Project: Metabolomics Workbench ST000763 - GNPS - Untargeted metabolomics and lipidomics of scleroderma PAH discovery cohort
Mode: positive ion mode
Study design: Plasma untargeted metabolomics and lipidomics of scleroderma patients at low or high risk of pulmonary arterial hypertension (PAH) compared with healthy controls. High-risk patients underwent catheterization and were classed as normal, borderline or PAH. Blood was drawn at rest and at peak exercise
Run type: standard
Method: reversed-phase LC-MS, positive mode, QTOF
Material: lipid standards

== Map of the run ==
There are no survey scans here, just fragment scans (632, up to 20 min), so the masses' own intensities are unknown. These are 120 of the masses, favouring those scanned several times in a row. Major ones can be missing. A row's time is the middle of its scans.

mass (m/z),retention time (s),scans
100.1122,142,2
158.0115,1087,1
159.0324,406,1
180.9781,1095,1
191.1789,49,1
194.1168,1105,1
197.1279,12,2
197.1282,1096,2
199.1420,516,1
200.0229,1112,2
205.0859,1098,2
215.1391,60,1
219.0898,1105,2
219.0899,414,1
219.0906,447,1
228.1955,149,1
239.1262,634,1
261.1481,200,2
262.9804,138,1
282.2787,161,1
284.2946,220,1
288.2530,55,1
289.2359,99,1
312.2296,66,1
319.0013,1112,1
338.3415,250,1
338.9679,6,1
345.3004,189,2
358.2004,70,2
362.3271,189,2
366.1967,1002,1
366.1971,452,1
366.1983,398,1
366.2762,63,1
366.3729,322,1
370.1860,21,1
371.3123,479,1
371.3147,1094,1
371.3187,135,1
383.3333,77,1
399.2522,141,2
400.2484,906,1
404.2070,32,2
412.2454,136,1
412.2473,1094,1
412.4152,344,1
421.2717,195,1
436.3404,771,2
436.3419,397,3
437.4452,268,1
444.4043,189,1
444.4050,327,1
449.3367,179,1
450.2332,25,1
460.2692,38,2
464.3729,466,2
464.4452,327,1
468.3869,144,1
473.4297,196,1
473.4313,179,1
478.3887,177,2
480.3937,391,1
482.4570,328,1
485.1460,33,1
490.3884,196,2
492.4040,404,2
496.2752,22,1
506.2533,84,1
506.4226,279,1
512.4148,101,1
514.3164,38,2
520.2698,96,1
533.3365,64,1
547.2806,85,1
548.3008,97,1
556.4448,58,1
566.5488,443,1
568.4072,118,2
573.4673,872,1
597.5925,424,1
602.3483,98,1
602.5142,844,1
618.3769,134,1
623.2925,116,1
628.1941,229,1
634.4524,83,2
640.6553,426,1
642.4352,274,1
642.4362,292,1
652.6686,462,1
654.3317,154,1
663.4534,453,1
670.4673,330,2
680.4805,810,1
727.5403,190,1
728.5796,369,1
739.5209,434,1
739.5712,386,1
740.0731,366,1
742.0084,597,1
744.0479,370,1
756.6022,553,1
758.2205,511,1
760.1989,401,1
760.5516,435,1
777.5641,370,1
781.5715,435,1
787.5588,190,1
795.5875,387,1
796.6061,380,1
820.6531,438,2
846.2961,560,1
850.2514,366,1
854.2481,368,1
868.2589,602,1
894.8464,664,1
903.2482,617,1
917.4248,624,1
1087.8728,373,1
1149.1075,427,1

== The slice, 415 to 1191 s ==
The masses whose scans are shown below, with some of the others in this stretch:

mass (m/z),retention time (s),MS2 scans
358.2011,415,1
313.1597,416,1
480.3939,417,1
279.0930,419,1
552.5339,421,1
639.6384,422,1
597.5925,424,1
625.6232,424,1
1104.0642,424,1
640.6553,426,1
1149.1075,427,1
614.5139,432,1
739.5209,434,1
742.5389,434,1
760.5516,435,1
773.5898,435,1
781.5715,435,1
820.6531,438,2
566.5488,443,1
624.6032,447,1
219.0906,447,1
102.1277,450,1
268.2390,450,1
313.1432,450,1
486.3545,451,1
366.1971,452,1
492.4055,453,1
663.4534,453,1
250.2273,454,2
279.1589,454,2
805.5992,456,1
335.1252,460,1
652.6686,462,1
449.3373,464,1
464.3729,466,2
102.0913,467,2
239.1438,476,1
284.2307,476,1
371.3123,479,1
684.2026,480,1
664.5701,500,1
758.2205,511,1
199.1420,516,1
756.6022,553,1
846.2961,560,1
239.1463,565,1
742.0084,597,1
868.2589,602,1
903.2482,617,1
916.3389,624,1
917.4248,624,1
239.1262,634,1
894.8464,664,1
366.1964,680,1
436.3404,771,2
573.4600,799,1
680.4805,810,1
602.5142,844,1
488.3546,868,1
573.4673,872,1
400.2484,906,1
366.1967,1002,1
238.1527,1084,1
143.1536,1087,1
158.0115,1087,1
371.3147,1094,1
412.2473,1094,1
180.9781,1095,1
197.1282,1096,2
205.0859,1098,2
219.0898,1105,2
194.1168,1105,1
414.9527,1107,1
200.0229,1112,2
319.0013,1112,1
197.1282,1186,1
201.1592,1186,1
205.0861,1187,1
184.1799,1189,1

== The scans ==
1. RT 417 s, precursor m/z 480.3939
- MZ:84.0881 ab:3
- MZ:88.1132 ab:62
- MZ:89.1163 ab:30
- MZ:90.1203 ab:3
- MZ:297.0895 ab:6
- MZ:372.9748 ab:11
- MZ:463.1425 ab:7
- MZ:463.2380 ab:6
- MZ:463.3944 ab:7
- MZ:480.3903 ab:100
Ion formula probably C29H52NO4+. The selected precursor is its M+2 isotope peak. Confidence 0.58.

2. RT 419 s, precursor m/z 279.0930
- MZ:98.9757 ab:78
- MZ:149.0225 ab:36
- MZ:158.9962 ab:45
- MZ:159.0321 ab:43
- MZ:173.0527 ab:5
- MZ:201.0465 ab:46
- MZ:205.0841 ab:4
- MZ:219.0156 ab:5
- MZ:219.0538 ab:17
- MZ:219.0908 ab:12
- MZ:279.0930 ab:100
Composition C18H16OP+; not identified further. Much of the strong signal is not assigned to this ion.

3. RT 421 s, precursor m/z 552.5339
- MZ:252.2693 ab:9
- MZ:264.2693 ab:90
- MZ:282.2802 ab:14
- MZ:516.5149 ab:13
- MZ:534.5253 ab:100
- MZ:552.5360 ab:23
Fragments are those of a ceramide. Mass fits Cer 18:1;O2/17:0, C35H69NO3, as [M+H]+.
Peaks: 552.5360: precursor; 534.5253: C35H68NO2+ (loss of H2O); 516.5149: C35H66NO+ (loss of 2 H2O); 282.2802: C18H36NO+; 264.2693: C18H34N+; 252.2693: C17H34N+

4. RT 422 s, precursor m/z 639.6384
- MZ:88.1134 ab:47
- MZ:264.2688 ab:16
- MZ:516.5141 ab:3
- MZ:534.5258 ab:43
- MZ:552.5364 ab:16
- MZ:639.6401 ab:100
Tentative formulas, best first: C40H83N2O3+, score 0.46. Small ions: 88.1134 C5H14N+.

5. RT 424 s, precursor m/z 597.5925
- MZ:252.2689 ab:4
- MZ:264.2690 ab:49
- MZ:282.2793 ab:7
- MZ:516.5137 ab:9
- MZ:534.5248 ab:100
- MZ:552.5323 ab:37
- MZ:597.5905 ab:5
Likely the lipid Cer 37:1;O2 (C37H73NO3, [M+NH4]+). Confidence 0.81.
Peaks: 597.5905: precursor; 552.5323: C35H70NO3+ (loss of C2H7N); 534.5248: C35H68NO2+; 516.5137: C35H66NO+; 282.2793: C18H36NO+; 264.2690: C18H34N+; 252.2689: C17H34N+

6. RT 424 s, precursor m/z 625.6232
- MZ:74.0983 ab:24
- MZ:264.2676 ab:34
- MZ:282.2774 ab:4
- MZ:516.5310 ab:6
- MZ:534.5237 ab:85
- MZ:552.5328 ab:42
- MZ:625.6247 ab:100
Tentative formulas, best first: C39H81N2O3+, score 0.19.

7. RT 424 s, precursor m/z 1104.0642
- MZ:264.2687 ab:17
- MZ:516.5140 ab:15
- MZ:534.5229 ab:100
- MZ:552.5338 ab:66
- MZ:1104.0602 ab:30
Elutes with scan 3, and together they fit one molecule, C35H69NO3, as [M+H]+ there and [2M+H]+ here. That would make the ion C70H139N2O6+.

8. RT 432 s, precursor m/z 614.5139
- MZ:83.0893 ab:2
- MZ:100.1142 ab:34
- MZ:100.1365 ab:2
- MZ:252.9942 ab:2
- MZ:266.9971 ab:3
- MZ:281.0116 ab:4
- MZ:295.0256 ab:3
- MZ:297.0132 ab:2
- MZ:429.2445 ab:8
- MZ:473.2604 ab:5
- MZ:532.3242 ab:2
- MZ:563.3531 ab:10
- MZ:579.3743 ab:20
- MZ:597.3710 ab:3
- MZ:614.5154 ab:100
Ion formula probably C39H68NO4+. This ion alone may not settle the call.

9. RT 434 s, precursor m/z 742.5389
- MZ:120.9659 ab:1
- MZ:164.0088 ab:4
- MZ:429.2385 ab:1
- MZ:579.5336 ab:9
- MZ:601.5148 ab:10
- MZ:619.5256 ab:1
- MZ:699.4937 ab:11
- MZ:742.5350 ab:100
Tentatively the lipid PE 34:0 (C39H78NO8P, [M+Na]+). Confidence 0.66.
Peaks: 742.5350: precursor; 699.4937: C37H73NaO8P+ (loss of C2H5N); 619.5256: C37H72NaO5+; 601.5148: C37H70NaO4+; 429.2385: C20H39NaO6P+; 164.0088: C2H8NNaO4P+

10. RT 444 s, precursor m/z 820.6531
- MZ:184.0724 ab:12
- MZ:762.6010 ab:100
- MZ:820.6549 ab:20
Ion formula probably C49H91NO6P+. This ion alone may not settle the call. Much of the strong signal is not assigned to this ion.

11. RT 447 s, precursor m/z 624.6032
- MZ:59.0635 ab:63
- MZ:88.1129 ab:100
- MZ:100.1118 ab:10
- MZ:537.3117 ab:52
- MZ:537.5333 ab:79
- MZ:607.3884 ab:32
Small ions: 100.1118 C6H14N+, 88.1129 C5H14N+.

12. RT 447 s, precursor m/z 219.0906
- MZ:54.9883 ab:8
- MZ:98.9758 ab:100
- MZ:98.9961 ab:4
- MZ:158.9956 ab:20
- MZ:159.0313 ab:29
Reads as metal adduct ion. Confidence 0.71.

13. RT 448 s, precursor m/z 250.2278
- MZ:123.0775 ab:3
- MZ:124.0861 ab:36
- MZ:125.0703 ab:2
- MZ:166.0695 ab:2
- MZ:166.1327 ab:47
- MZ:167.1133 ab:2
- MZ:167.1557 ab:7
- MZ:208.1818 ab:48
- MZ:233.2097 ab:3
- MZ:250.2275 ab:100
Neutral losses: C3H6 to 208.1818. Small ions: 167.1557 C10H19N2+.

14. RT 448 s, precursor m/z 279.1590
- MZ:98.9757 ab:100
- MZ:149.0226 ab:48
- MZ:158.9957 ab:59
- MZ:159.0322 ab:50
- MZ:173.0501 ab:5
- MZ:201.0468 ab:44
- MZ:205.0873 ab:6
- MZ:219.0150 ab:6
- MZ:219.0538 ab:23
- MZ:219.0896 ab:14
Ion formula probably C16H23O4+. May be an in-source fragment. Much of the strong signal is not assigned to this ion.

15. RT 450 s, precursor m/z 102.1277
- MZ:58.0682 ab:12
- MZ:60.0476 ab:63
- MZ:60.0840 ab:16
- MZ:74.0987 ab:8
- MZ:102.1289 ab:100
Ion formula probably C6H16N+.

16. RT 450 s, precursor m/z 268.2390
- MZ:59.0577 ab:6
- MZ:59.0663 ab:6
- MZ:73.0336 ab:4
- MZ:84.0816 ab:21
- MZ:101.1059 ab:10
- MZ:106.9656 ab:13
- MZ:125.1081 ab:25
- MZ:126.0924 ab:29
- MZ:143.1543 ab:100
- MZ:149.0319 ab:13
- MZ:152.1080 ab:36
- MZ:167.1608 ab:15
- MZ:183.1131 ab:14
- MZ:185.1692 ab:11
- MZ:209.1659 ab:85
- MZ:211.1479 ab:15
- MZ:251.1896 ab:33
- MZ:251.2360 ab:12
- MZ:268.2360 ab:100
Tentative formulas, best first: C15H30N3O+, score 0.25. Neutral losses: C3H9N to 209.1659. Small ions: 152.1080 C9H14NO+, 143.1543 C8H19N2+, 126.0924 C7H12NO+, 125.1081 C7H13N2+, 84.0816 C5H10N+. Possible markers: 84.0816 (lysine or pipecolate immonium).

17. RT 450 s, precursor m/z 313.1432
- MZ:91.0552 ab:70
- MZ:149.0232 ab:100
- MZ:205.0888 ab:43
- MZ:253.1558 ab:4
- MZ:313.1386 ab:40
[M+H]+ of C19H20O4; probably Benzyl butyl phthalate, CCCCOC(=O)c1ccccc1C(=O)OCc1ccccc1 or a near isomer. Confidence 0.81.
Candidates for C19H20O4 [M+H]+, with the chance of each: Benzyl butyl phthalate, CCCCOC(=O)c1ccccc1C(=O)OCc1ccccc1 (0.45); something else (0.55)
Peaks: 149.0232: C8H5O3+; 91.0552: C7H7+

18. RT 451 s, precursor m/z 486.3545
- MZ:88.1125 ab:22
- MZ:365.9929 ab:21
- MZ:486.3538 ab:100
Ion formula probably C28H49NNaO4+. This ion alone may not settle the call. Confidence 0.83.
Peaks: 486.3538: precursor; 88.1125: C5H14N+

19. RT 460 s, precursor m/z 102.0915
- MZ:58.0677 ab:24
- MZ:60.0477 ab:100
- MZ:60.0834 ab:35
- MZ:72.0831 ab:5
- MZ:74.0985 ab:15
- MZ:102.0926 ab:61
Ion formula probably C5H12NO+.

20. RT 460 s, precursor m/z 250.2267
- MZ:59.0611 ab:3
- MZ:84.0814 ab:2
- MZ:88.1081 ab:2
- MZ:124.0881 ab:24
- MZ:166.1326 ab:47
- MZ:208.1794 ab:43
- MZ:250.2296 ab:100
Ion C15H28N3+, likely [M+H]+ of C15H27N3; structure open. Confidence 0.87.
Peaks: 250.2296: precursor; 208.1794: C12H22N3+ (loss of C3H6); 124.0881: C6H10N3+; 84.0814: C5H10N+; 59.0611: C2H7N2+

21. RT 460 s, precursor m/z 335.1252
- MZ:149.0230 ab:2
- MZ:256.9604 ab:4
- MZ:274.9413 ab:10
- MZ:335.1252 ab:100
Ion formula probably C19H20NaO4+.

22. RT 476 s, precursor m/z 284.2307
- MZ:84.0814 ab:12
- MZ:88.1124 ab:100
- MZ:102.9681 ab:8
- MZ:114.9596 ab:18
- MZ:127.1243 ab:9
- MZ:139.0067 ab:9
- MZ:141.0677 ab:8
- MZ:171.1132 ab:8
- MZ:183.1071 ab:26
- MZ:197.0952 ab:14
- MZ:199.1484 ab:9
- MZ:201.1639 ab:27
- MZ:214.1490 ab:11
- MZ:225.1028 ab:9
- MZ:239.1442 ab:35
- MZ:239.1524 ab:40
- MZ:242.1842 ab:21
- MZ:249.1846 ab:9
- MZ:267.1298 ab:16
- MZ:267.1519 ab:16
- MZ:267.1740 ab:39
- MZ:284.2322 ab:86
Neutral losses: C3H6 to 242.1842. Small ions: 88.1124 C5H14N+, 84.0814 C5H10N+.

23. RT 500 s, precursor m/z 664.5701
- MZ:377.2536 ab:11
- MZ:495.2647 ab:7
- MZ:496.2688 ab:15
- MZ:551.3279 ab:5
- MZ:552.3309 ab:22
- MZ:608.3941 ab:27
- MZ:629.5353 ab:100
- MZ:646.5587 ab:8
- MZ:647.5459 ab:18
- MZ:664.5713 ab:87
Tentative formulas, best first: C37H78NO8+, score 0.54. If C37H78NO8+: assigned product ions: 647.5459 C37H75O8+, 646.5587 C37H76NO7+, 629.5353 C37H73O7+. Neutral losses: NH3 to 647.5459, H2O + NH3 to 629.5353.

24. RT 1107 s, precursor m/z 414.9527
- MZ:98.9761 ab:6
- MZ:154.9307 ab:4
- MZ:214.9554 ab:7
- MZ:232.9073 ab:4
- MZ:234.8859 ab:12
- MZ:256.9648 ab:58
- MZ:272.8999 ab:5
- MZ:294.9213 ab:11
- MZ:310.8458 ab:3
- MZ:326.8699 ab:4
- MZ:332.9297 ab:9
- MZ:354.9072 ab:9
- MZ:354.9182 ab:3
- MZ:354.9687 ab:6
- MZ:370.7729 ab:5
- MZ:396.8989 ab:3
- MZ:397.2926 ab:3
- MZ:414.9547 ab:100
Reads as inorganic or metal-containing ion. Confidence 0.80.

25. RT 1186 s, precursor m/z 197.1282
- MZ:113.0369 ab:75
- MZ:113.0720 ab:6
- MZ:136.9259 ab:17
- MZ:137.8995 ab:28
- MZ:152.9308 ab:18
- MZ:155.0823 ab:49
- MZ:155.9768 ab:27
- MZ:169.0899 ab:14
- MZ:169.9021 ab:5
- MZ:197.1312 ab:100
Neutral losses: C3H6 to 155.0823. Small ions: 113.0720 C5H9N2O+.

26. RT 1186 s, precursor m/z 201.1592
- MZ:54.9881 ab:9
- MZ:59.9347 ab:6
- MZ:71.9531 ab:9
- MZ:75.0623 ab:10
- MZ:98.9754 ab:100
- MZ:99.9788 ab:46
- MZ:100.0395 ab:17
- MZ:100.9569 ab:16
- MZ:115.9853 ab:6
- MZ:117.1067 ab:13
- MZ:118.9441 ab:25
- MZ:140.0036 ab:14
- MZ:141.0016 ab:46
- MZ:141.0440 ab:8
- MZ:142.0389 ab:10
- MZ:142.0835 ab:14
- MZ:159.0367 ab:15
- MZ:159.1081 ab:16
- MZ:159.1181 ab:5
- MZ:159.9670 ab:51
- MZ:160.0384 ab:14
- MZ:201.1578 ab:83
Small ions: 100.0395 C4H6NO2+.

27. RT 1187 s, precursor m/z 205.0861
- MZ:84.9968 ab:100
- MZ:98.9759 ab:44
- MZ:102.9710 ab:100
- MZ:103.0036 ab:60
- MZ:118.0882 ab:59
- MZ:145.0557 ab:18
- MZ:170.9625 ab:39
Reads as calcium adduct ion (CaC6H17N2O3+). Confidence 0.59.

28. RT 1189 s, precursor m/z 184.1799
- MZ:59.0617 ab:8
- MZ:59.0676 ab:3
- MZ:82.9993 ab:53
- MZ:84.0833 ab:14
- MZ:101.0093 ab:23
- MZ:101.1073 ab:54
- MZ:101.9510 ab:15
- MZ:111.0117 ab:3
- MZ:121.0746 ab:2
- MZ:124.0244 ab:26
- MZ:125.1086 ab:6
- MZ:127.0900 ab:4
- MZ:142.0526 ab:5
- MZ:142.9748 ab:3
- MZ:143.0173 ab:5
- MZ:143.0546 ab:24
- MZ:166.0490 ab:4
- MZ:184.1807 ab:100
Ion formula probably C10H22N3+. This spectrum alone may not be enough to confirm it.

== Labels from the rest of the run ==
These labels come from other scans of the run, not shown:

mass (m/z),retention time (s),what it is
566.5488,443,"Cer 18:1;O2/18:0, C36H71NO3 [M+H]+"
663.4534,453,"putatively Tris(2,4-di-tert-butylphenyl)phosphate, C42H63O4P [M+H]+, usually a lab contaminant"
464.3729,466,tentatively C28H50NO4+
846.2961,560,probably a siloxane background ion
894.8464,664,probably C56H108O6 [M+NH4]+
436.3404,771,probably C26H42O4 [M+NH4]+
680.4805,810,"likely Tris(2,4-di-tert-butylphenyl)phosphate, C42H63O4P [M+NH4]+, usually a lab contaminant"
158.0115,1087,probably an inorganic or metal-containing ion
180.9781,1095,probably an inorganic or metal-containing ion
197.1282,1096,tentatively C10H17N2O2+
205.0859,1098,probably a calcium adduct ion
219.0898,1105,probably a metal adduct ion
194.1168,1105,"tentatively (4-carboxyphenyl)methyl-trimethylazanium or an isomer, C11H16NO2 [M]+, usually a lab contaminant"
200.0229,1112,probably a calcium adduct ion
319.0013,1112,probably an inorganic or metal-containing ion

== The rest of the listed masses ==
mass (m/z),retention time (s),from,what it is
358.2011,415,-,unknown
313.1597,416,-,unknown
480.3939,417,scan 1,perhaps an isotope peak of C29H52NO4+
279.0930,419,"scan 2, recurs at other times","probably C18H16OP+ (the spectrum may be mixed) (perhaps background, or a peak's tail)"
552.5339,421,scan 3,"Cer 18:1;O2/17:0, C35H69NO3 [M+H]+"
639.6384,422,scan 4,unknown
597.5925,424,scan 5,"likely Cer 37:1;O2, C37H73NO3 [M+NH4]+"
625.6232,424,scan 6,unknown
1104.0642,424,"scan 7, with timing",probably [2M+H]+ of the molecule that gives 552.5339 (Cer 18:1;O2/17:0)
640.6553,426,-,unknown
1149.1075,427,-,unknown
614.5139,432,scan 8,tentatively C39H68NO4+
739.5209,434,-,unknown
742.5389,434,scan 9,"tentatively PE 34:0, C39H78NO8P [M+Na]+"
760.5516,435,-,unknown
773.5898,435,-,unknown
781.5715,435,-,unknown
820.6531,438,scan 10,tentatively C49H91NO6P+ (the spectrum may be mixed)
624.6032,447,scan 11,unknown
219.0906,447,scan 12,probably a metal adduct ion
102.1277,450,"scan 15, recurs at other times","tentatively C6H16N+ (perhaps background, or a peak's tail)"
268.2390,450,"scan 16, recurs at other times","unknown (perhaps background, or a peak's tail)"
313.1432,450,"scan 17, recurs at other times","likely Benzyl butyl phthalate or an isomer, C19H20O4 [M+H]+, usually a lab contaminant (perhaps background, or a peak's tail)"
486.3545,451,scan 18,tentatively C28H49NNaO4+
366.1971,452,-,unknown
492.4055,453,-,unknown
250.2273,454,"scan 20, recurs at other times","probably C15H27N3 [M+H]+ (perhaps background, or a peak's tail)"
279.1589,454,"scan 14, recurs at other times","tentatively C16H23O4+ (the spectrum may be mixed) (perhaps background, or a peak's tail)"
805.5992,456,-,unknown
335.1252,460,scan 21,tentatively C19H20NaO4+
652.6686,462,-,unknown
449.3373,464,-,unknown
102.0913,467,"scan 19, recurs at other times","tentatively C5H12NO+ (perhaps background, or a peak's tail)"
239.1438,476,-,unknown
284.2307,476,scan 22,unknown
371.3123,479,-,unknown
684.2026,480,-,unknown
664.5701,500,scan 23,unknown
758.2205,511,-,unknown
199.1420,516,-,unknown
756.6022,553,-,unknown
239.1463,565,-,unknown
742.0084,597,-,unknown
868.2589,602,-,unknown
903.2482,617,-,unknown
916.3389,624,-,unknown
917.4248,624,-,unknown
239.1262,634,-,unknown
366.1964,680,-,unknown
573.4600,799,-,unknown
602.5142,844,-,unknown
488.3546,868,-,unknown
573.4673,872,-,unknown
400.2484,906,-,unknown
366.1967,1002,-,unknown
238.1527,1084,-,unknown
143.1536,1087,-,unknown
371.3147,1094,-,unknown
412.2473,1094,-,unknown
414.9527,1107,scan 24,probably an inorganic or metal-containing ion
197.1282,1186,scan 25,unknown
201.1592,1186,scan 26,unknown
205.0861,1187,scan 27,probably a calcium adduct ion
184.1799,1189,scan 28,tentatively C10H22N3+

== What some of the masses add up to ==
- At 421 s, 2 masses probably come from one molecule, Cer 18:1;O2/17:0 (C35H69NO3): 552.5339 [M+H]+ and 1104.0642 [2M+H]+.